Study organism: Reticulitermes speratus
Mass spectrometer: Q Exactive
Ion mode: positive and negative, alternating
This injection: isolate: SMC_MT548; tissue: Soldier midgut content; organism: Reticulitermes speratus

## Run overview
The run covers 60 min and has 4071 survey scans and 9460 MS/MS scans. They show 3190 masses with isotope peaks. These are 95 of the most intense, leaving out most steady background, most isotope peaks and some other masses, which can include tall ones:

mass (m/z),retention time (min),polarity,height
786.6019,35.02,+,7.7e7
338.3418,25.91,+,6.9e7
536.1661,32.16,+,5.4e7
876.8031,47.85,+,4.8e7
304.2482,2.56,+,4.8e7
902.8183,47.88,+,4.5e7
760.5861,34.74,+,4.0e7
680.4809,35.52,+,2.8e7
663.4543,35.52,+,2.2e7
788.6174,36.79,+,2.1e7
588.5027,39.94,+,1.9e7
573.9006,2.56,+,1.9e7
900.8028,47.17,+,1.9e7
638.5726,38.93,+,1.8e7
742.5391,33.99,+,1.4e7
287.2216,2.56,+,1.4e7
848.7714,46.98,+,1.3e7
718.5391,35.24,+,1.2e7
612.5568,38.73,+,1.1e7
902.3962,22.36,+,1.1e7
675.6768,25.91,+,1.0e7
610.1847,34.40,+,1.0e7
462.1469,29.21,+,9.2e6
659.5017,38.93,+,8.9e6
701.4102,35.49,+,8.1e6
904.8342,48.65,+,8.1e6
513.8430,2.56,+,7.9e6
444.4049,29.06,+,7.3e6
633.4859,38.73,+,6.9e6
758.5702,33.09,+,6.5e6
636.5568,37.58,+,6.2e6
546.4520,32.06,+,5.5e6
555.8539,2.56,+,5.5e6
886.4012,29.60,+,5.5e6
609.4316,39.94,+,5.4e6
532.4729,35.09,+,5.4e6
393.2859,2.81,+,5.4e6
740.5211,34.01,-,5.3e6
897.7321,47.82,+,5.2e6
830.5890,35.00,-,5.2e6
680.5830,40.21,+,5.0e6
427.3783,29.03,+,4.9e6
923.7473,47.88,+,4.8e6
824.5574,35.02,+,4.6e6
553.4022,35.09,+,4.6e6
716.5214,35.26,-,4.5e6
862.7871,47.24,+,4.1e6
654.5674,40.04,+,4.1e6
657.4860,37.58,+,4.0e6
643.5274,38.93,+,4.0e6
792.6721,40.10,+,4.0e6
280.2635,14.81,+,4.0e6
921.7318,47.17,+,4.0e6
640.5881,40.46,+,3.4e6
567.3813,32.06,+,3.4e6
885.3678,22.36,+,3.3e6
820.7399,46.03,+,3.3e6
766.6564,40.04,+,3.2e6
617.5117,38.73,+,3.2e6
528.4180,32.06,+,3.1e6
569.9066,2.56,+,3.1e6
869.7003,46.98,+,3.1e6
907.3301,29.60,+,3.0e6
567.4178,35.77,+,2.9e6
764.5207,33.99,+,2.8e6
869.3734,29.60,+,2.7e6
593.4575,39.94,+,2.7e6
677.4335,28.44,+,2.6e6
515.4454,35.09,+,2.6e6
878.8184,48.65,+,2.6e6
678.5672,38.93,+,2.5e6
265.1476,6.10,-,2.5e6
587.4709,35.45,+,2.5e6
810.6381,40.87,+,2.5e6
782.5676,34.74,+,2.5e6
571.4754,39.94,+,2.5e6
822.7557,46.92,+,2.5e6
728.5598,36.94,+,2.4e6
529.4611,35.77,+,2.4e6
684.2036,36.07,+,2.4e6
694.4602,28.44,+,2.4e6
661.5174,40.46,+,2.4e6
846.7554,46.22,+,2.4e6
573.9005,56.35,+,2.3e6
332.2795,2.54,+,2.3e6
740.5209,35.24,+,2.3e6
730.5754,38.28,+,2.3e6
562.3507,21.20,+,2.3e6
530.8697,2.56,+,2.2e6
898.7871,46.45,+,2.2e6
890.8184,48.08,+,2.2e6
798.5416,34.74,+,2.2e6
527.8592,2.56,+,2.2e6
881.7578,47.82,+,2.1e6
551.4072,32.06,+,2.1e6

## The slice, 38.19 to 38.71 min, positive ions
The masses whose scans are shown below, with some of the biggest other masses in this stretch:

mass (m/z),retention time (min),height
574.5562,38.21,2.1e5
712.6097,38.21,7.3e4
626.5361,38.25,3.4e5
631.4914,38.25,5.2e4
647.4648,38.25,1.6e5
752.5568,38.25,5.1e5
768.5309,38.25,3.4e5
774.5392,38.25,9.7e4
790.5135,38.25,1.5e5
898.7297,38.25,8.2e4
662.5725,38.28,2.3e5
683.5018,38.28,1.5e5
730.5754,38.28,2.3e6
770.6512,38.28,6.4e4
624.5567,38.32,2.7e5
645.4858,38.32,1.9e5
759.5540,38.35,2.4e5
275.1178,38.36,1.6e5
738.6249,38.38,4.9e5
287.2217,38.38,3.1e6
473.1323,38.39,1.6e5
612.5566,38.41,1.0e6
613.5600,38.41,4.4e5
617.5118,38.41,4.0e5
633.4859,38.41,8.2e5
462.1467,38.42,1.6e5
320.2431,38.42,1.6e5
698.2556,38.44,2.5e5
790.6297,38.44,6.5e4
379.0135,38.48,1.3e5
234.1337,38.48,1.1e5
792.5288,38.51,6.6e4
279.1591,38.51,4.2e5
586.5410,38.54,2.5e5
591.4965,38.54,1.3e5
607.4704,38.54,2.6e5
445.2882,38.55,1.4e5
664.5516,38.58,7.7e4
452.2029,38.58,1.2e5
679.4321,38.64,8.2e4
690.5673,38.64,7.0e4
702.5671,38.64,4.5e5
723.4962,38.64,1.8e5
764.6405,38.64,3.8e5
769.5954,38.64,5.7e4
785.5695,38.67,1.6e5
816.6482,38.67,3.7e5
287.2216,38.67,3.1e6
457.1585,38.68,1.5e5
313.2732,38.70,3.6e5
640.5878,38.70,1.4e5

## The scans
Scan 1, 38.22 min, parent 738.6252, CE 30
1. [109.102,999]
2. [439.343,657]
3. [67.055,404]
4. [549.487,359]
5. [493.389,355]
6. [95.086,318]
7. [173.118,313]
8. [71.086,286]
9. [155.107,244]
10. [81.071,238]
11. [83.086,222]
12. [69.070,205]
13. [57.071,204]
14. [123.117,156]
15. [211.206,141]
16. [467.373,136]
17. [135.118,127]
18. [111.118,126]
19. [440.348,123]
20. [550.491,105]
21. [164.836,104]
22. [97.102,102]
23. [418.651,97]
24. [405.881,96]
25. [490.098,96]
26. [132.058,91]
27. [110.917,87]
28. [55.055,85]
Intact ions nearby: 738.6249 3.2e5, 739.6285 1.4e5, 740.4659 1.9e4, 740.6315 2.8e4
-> Best ion formula, uncertain: C44H84NO7+.
Annotated peaks:
493.389 C30H53O5+
467.373 C28H51O5+
439.343 C26H47O5+
211.206 C14H27O+
173.118 C9H17O3+
155.107 C9H15O2+
135.118 C10H15+
123.117 C9H15+
111.118 C8H15+
109.102 C8H13+
97.102 C7H13+
95.086 C7H11+
83.086 C6H11+
81.071 C6H9+
71.086 C5H11+
69.070 C5H9+
67.055 C5H7+
57.071 C4H9+
55.055 C4H7+

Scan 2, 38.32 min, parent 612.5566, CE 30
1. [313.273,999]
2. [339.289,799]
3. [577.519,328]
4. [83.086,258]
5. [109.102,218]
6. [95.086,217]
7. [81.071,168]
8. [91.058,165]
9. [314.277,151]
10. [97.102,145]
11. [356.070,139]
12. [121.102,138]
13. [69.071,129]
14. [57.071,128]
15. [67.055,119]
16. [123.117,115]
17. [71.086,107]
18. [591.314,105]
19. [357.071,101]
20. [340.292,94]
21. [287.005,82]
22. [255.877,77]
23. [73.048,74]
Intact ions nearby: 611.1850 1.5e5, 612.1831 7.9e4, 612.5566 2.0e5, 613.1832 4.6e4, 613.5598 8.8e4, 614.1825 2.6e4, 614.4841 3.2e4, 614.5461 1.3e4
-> Lipid: DG 16:0_18:1 (C37H70O5, [M+NH4]+).
Annotated peaks:
123.117 C9H15+
121.102 C9H13+
109.102 C8H13+
97.102 C7H13+
95.086 C7H11+
83.086 C6H11+
81.071 C6H9+
71.086 C5H11+
69.071 C5H9+
67.055 C5H7+
57.071 C4H9+

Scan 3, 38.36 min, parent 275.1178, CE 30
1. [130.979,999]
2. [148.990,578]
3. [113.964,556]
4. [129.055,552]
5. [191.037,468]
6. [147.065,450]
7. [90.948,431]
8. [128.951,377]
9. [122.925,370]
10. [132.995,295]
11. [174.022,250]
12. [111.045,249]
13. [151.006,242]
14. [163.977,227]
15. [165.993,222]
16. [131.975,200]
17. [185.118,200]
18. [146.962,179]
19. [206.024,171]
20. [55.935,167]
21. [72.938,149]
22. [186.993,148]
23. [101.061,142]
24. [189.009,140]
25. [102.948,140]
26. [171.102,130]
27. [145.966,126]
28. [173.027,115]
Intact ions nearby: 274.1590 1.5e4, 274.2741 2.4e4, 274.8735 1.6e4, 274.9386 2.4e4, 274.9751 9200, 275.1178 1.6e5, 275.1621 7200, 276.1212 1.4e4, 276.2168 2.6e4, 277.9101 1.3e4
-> Probably not a sample metabolite as such: iron adduct ion, FeC11H25NO3+.

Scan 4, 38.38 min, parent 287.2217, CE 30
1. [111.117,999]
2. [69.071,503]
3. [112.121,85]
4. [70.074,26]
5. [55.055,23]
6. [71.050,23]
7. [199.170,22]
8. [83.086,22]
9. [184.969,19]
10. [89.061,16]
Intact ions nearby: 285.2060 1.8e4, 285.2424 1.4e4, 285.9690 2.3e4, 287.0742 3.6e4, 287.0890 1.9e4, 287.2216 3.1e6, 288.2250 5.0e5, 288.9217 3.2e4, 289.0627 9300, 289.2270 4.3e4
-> Neutral formula C16H30O4 ([M+H]+); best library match 2,2,4-Trimethyl-1,3-pentadienol diisobutyrate, SMILES CC(C)C(=O)OCC(C)(C)C(OC(=O)C(C)C)C(C)C. Stereochemistry is not determined.
Annotated peaks:
111.117 C8H15+ (loss of C8H16O4)
71.050 C4H7O+ (*C(=O)C(C)C)
69.071 C5H9+
55.055 C4H7+

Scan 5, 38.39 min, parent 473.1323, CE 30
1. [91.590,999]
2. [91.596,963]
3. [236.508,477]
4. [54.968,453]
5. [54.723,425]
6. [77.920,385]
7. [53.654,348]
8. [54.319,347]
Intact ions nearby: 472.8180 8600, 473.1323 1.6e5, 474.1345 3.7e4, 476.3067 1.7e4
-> The ion is C21H26KN2O8+. Another ion of the same compound would help confirm this. Much of the strong signal is not assigned to this ion.

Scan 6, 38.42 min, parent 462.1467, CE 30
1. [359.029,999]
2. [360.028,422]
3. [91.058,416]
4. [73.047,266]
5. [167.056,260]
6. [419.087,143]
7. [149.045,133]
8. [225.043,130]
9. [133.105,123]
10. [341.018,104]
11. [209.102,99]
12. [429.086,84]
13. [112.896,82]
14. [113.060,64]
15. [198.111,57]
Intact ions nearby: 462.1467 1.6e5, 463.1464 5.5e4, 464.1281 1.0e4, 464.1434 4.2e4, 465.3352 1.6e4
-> Likely siloxane background ion.

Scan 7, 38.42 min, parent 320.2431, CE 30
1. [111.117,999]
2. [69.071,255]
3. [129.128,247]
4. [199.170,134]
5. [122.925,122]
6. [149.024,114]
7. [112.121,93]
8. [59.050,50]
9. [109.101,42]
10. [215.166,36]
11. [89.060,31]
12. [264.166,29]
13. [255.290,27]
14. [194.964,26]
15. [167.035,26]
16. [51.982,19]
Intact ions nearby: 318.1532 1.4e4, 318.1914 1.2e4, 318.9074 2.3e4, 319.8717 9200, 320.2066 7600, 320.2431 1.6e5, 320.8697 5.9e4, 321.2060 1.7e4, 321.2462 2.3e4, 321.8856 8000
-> C16H34NO5+; most likely C16H30O5 as [M+NH4]+. No structure assigned.
Annotated peaks:
199.170 C12H23O2+ (loss of C4H11NO3)
129.128 C8H17O+ (loss of C8H17NO4)
111.117 C8H15+
109.101 C8H13+
69.071 C5H9+
59.050 C3H7O+

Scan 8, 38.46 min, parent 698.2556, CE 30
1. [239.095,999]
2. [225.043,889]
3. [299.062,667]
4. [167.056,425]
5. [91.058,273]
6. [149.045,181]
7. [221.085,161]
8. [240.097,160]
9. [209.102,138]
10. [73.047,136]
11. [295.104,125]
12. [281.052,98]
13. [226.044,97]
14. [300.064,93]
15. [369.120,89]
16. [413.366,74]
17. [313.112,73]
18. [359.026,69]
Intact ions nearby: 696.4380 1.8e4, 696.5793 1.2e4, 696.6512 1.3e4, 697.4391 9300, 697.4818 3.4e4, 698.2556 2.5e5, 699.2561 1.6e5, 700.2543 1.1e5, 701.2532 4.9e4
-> Likely siloxane background ion.

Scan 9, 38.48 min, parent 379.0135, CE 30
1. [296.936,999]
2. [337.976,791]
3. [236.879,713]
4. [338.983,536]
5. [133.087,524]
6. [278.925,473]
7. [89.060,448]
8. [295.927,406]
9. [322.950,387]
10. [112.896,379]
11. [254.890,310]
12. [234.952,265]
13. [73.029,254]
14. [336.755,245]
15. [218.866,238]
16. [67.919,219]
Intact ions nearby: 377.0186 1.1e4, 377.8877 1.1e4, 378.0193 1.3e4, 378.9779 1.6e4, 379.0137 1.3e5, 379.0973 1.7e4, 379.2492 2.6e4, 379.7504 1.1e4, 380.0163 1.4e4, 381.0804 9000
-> Likely inorganic or metal-containing ion.

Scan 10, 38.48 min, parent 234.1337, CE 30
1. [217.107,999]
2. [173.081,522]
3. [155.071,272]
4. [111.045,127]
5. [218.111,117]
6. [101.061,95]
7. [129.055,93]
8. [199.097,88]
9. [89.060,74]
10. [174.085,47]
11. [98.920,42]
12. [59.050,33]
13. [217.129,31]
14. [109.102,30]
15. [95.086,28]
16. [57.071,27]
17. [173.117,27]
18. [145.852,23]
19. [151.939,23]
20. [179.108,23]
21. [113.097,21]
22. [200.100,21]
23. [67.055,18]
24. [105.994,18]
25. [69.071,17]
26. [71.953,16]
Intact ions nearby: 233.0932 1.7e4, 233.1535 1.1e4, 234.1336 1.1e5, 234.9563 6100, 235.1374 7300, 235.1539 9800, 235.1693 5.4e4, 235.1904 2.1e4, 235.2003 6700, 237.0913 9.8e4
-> The ion is C10H20NO5+.
Annotated peaks:
217.107 C10H17O5+ (loss of NH3)
199.097 C10H15O4+ (loss of H2O + NH3)
173.081 C8H13O4+ (loss of C2H7NO)
155.071 C8H11O3+
129.055 C6H9O3+ (loss of C4H11NO2)
111.045 C6H7O2+
101.061 C5H9O2+ (loss of C5H11NO3)
89.060 C4H9O2+ (loss of C6H11NO3)

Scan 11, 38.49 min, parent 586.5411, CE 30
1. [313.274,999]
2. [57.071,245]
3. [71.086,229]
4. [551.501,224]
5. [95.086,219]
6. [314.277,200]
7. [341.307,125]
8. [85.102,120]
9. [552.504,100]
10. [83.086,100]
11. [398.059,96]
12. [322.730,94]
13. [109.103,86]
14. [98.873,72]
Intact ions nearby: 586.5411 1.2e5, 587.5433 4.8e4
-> C35H72NO5+; most likely C35H68O5 as [M+NH4]+. No structure assigned.
Annotated peaks:
341.307 C21H41O3+
313.274 C19H37O3+
95.086 C7H11+
85.102 C6H13+
83.086 C6H11+
71.086 C5H11+
57.071 C4H9+

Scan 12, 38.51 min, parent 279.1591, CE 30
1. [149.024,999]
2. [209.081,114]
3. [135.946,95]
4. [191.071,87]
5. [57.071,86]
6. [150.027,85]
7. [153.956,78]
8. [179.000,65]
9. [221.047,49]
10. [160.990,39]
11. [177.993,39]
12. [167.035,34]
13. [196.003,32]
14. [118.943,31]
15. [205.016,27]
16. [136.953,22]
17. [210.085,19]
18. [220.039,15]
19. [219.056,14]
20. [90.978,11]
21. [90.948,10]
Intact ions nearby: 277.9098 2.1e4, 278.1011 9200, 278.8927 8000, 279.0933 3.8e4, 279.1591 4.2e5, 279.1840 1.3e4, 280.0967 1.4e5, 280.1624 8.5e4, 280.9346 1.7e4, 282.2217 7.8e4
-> C16H23O4+; most likely C16H22O4 as [M+H]+. No structure assigned.
Annotated peaks:
209.081 C11H13O4+ (loss of C5H10)
191.071 C11H11O3+ (loss of C5H12O)
149.024 C8H5O3+ (loss of C8H18O)
57.071 C4H9+

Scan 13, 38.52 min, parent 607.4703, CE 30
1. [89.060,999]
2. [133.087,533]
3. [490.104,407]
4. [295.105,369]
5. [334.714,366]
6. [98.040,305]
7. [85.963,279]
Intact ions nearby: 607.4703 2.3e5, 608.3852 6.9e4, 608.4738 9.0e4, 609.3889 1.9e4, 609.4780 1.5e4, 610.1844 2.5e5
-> Elutes with scan 11, and together they fit one molecule, C35H68O5, as [M+NH4]+ there and [M+K]+ here. So this ion is probably C35H68KO5+.

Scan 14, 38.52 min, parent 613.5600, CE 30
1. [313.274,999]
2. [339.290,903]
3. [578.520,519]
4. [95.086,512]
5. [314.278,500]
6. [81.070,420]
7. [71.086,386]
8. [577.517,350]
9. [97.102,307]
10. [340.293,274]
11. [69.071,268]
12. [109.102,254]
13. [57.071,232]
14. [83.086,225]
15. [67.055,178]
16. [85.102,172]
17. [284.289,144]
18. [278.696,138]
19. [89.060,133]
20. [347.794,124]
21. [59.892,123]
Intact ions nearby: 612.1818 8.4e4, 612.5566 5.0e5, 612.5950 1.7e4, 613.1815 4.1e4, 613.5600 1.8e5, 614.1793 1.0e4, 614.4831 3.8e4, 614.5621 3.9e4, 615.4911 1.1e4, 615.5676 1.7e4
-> The ion is C37H74NO5+. The selected precursor is its M+1 isotope peak.

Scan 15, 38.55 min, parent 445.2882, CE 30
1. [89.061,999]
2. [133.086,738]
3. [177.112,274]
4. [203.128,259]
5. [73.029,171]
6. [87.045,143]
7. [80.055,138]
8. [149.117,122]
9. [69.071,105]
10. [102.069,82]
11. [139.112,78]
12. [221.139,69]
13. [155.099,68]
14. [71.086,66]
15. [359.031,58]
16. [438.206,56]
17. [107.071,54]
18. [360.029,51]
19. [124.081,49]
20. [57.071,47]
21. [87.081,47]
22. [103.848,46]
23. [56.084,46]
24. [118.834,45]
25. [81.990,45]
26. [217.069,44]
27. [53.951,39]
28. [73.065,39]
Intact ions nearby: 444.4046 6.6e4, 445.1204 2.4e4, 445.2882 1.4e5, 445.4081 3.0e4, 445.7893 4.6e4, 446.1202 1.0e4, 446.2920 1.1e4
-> No confident formula. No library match.

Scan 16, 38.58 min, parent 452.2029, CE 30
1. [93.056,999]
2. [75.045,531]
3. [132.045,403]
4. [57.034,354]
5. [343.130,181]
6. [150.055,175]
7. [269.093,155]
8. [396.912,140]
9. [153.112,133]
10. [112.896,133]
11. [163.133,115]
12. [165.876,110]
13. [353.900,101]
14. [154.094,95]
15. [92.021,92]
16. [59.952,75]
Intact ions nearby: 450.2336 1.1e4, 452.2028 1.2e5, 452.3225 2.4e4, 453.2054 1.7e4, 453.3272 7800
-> C21H30N3O8+; most likely C21H26N2O8 as [M+NH4]+. No structure assigned.
Annotated peaks:
343.130 C18H19N2O5+
163.133 C8H19O3+
150.055 C8H8NO2+
132.045 C8H6NO+
93.056 C3H9O3+
75.045 C3H7O2+
57.034 C3H5O+
Possible structures for C21H26N2O8 [M+NH4]+ (probability):
O=C(Nc1ccc(Cc2ccc(NC(=O)OCC(O)CO)cc2)cc1)OCC(O)CO (in silico) 0.21
O=C(Nc1ccc(Cc2ccc(NC(=O)OC(CO)CO)cc2)cc1)OC(CO)CO 0.06
something else 0.73

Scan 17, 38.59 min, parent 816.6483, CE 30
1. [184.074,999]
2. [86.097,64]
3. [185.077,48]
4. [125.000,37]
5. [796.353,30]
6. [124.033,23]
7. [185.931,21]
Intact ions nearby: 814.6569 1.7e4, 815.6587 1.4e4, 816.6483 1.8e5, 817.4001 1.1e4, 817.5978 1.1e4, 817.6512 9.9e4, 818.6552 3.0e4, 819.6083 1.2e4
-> Fragments are those of a phosphatidylcholine. Mass fits PC 38:1, C46H90NO8P, as [M+H]+.
Annotated peaks:
184.074 C5H15NO4P+
86.097 C5H12N+

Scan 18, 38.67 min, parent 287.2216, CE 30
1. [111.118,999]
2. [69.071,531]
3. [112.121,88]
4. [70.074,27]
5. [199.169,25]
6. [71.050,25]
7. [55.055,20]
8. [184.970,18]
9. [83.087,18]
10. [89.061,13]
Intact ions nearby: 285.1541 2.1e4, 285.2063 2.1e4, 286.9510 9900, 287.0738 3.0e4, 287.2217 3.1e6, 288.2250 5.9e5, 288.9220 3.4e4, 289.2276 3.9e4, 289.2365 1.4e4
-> Putatively 2,2,4-Trimethyl-1,3-pentadienol diisobutyrate (C16H30O4, [M+H]+): CC(C)C(=O)OCC(C)(C)C(OC(=O)C(C)C)C(C)C.
Annotated peaks:
111.118 C8H15+ (loss of C8H16O4)
71.050 C4H7O+ (*C(=O)C(C)C)
69.071 C5H9+
55.055 C4H7+

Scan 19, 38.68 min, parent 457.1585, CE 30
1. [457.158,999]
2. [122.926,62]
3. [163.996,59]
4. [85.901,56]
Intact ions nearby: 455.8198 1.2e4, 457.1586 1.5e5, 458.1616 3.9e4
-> Best ion formula, uncertain: C21H26N2NaO8+. Another ion of the same compound would help confirm this.

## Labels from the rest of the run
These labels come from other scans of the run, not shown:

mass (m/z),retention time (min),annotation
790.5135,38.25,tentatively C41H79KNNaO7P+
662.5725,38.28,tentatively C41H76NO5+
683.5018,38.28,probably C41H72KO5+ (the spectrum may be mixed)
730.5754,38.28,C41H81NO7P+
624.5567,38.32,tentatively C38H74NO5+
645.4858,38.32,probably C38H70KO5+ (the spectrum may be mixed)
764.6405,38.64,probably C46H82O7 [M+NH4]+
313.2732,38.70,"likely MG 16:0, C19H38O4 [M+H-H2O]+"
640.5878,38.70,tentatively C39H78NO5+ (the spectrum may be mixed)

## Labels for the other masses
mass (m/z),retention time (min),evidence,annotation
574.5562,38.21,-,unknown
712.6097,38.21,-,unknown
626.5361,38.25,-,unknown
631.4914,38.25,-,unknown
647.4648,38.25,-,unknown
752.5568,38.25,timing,probably [M+Na]+ of the molecule that gives 730.5754 (C41H80NO7P)
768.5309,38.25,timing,probably [M+K]+ of the molecule that gives 730.5754 (C41H80NO7P)
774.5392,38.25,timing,probably [M+2Na-H]+ of the molecule that gives 730.5754 (C41H80NO7P)
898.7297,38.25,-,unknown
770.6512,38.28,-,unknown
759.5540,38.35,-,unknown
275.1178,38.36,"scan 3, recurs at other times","probably an iron adduct ion (perhaps background, or a peak's tail)"
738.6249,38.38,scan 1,tentatively C44H84NO7+
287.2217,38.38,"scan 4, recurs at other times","putatively 2,2,4-Trimethyl-1,3-pentadienol diisobutyrate, C16H30O4 [M+H]+, usually a lab contaminant (perhaps background, or a peak's tail)"
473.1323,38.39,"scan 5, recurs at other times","probably C21H26KN2O8+ (the spectrum may be mixed) (perhaps background, or a peak's tail)"
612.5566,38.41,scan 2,"DG 16:0_18:1, C37H70O5 [M+NH4]+"
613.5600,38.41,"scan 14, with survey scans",probably an isotope peak of 612.5566
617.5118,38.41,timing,probably [M+Na]+ of the molecule that gives 612.5566 (DG 16:0_18:1)
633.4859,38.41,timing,probably [M+K]+ of the molecule that gives 612.5566 (DG 16:0_18:1)
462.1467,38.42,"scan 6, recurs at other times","probably a siloxane background ion (perhaps background, or a peak's tail)"
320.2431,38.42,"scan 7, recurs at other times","probably C16H30O5 [M+NH4]+ (perhaps background, or a peak's tail)"
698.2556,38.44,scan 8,probably a siloxane background ion
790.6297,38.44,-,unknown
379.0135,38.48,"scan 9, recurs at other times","probably an inorganic or metal-containing ion (perhaps background, or a peak's tail)"
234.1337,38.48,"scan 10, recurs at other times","C10H20NO5+ (perhaps background, or a peak's tail)"
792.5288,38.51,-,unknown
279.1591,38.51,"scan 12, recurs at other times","probably C16H22O4 [M+H]+ (perhaps background, or a peak's tail)"
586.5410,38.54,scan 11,probably C35H68O5 [M+NH4]+
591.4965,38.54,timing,probably [M+Na]+ of the molecule that gives 586.5410 (C35H68O5)
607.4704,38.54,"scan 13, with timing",probably [M+K]+ of the molecule that gives 586.5410 (C35H68O5)
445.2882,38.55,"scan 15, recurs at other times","unknown (perhaps background, or a peak's tail)"
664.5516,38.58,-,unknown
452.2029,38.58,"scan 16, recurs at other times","probably C21H26N2O8 [M+NH4]+ (perhaps background, or a peak's tail)"
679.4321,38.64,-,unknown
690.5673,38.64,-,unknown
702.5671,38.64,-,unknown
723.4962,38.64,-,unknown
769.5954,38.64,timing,probably [M+Na]+ of the molecule that gives 764.6405 (C46H82O7)
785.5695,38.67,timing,probably [M+K]+ of the molecule that gives 764.6405 (C46H82O7)
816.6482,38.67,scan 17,"PC 38:1, C46H90NO8P [M+H]+"
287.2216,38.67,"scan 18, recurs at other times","putatively 2,2,4-Trimethyl-1,3-pentadienol diisobutyrate, C16H30O4 [M+H]+, usually a lab contaminant (perhaps background, or a peak's tail)"
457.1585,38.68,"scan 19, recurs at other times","tentatively C21H26N2NaO8+ (perhaps background, or a peak's tail)"

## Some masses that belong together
- At 38.28 min, 4 masses probably come from one molecule, C41H80NO7P: 730.5754 [M+H]+, 752.5568 [M+Na]+, 768.5309 [M+K]+ and 774.5392 [M+2Na-H]+.
- At 38.41 min, 3 masses probably come from one molecule, DG 16:0_18:1 (C37H70O5): 612.5566 [M+NH4]+, 617.5118 [M+Na]+ and 633.4859 [M+K]+.
- At 38.54 min, 3 masses probably come from one molecule, C35H68O5: 586.5410 [M+NH4]+, 591.4965 [M+Na]+ and 607.4704 [M+K]+.
- At 38.64 min, 3 masses probably come from one molecule, C46H82O7: 764.6405 [M+NH4]+, 769.5954 [M+Na]+ and 785.5695 [M+K]+.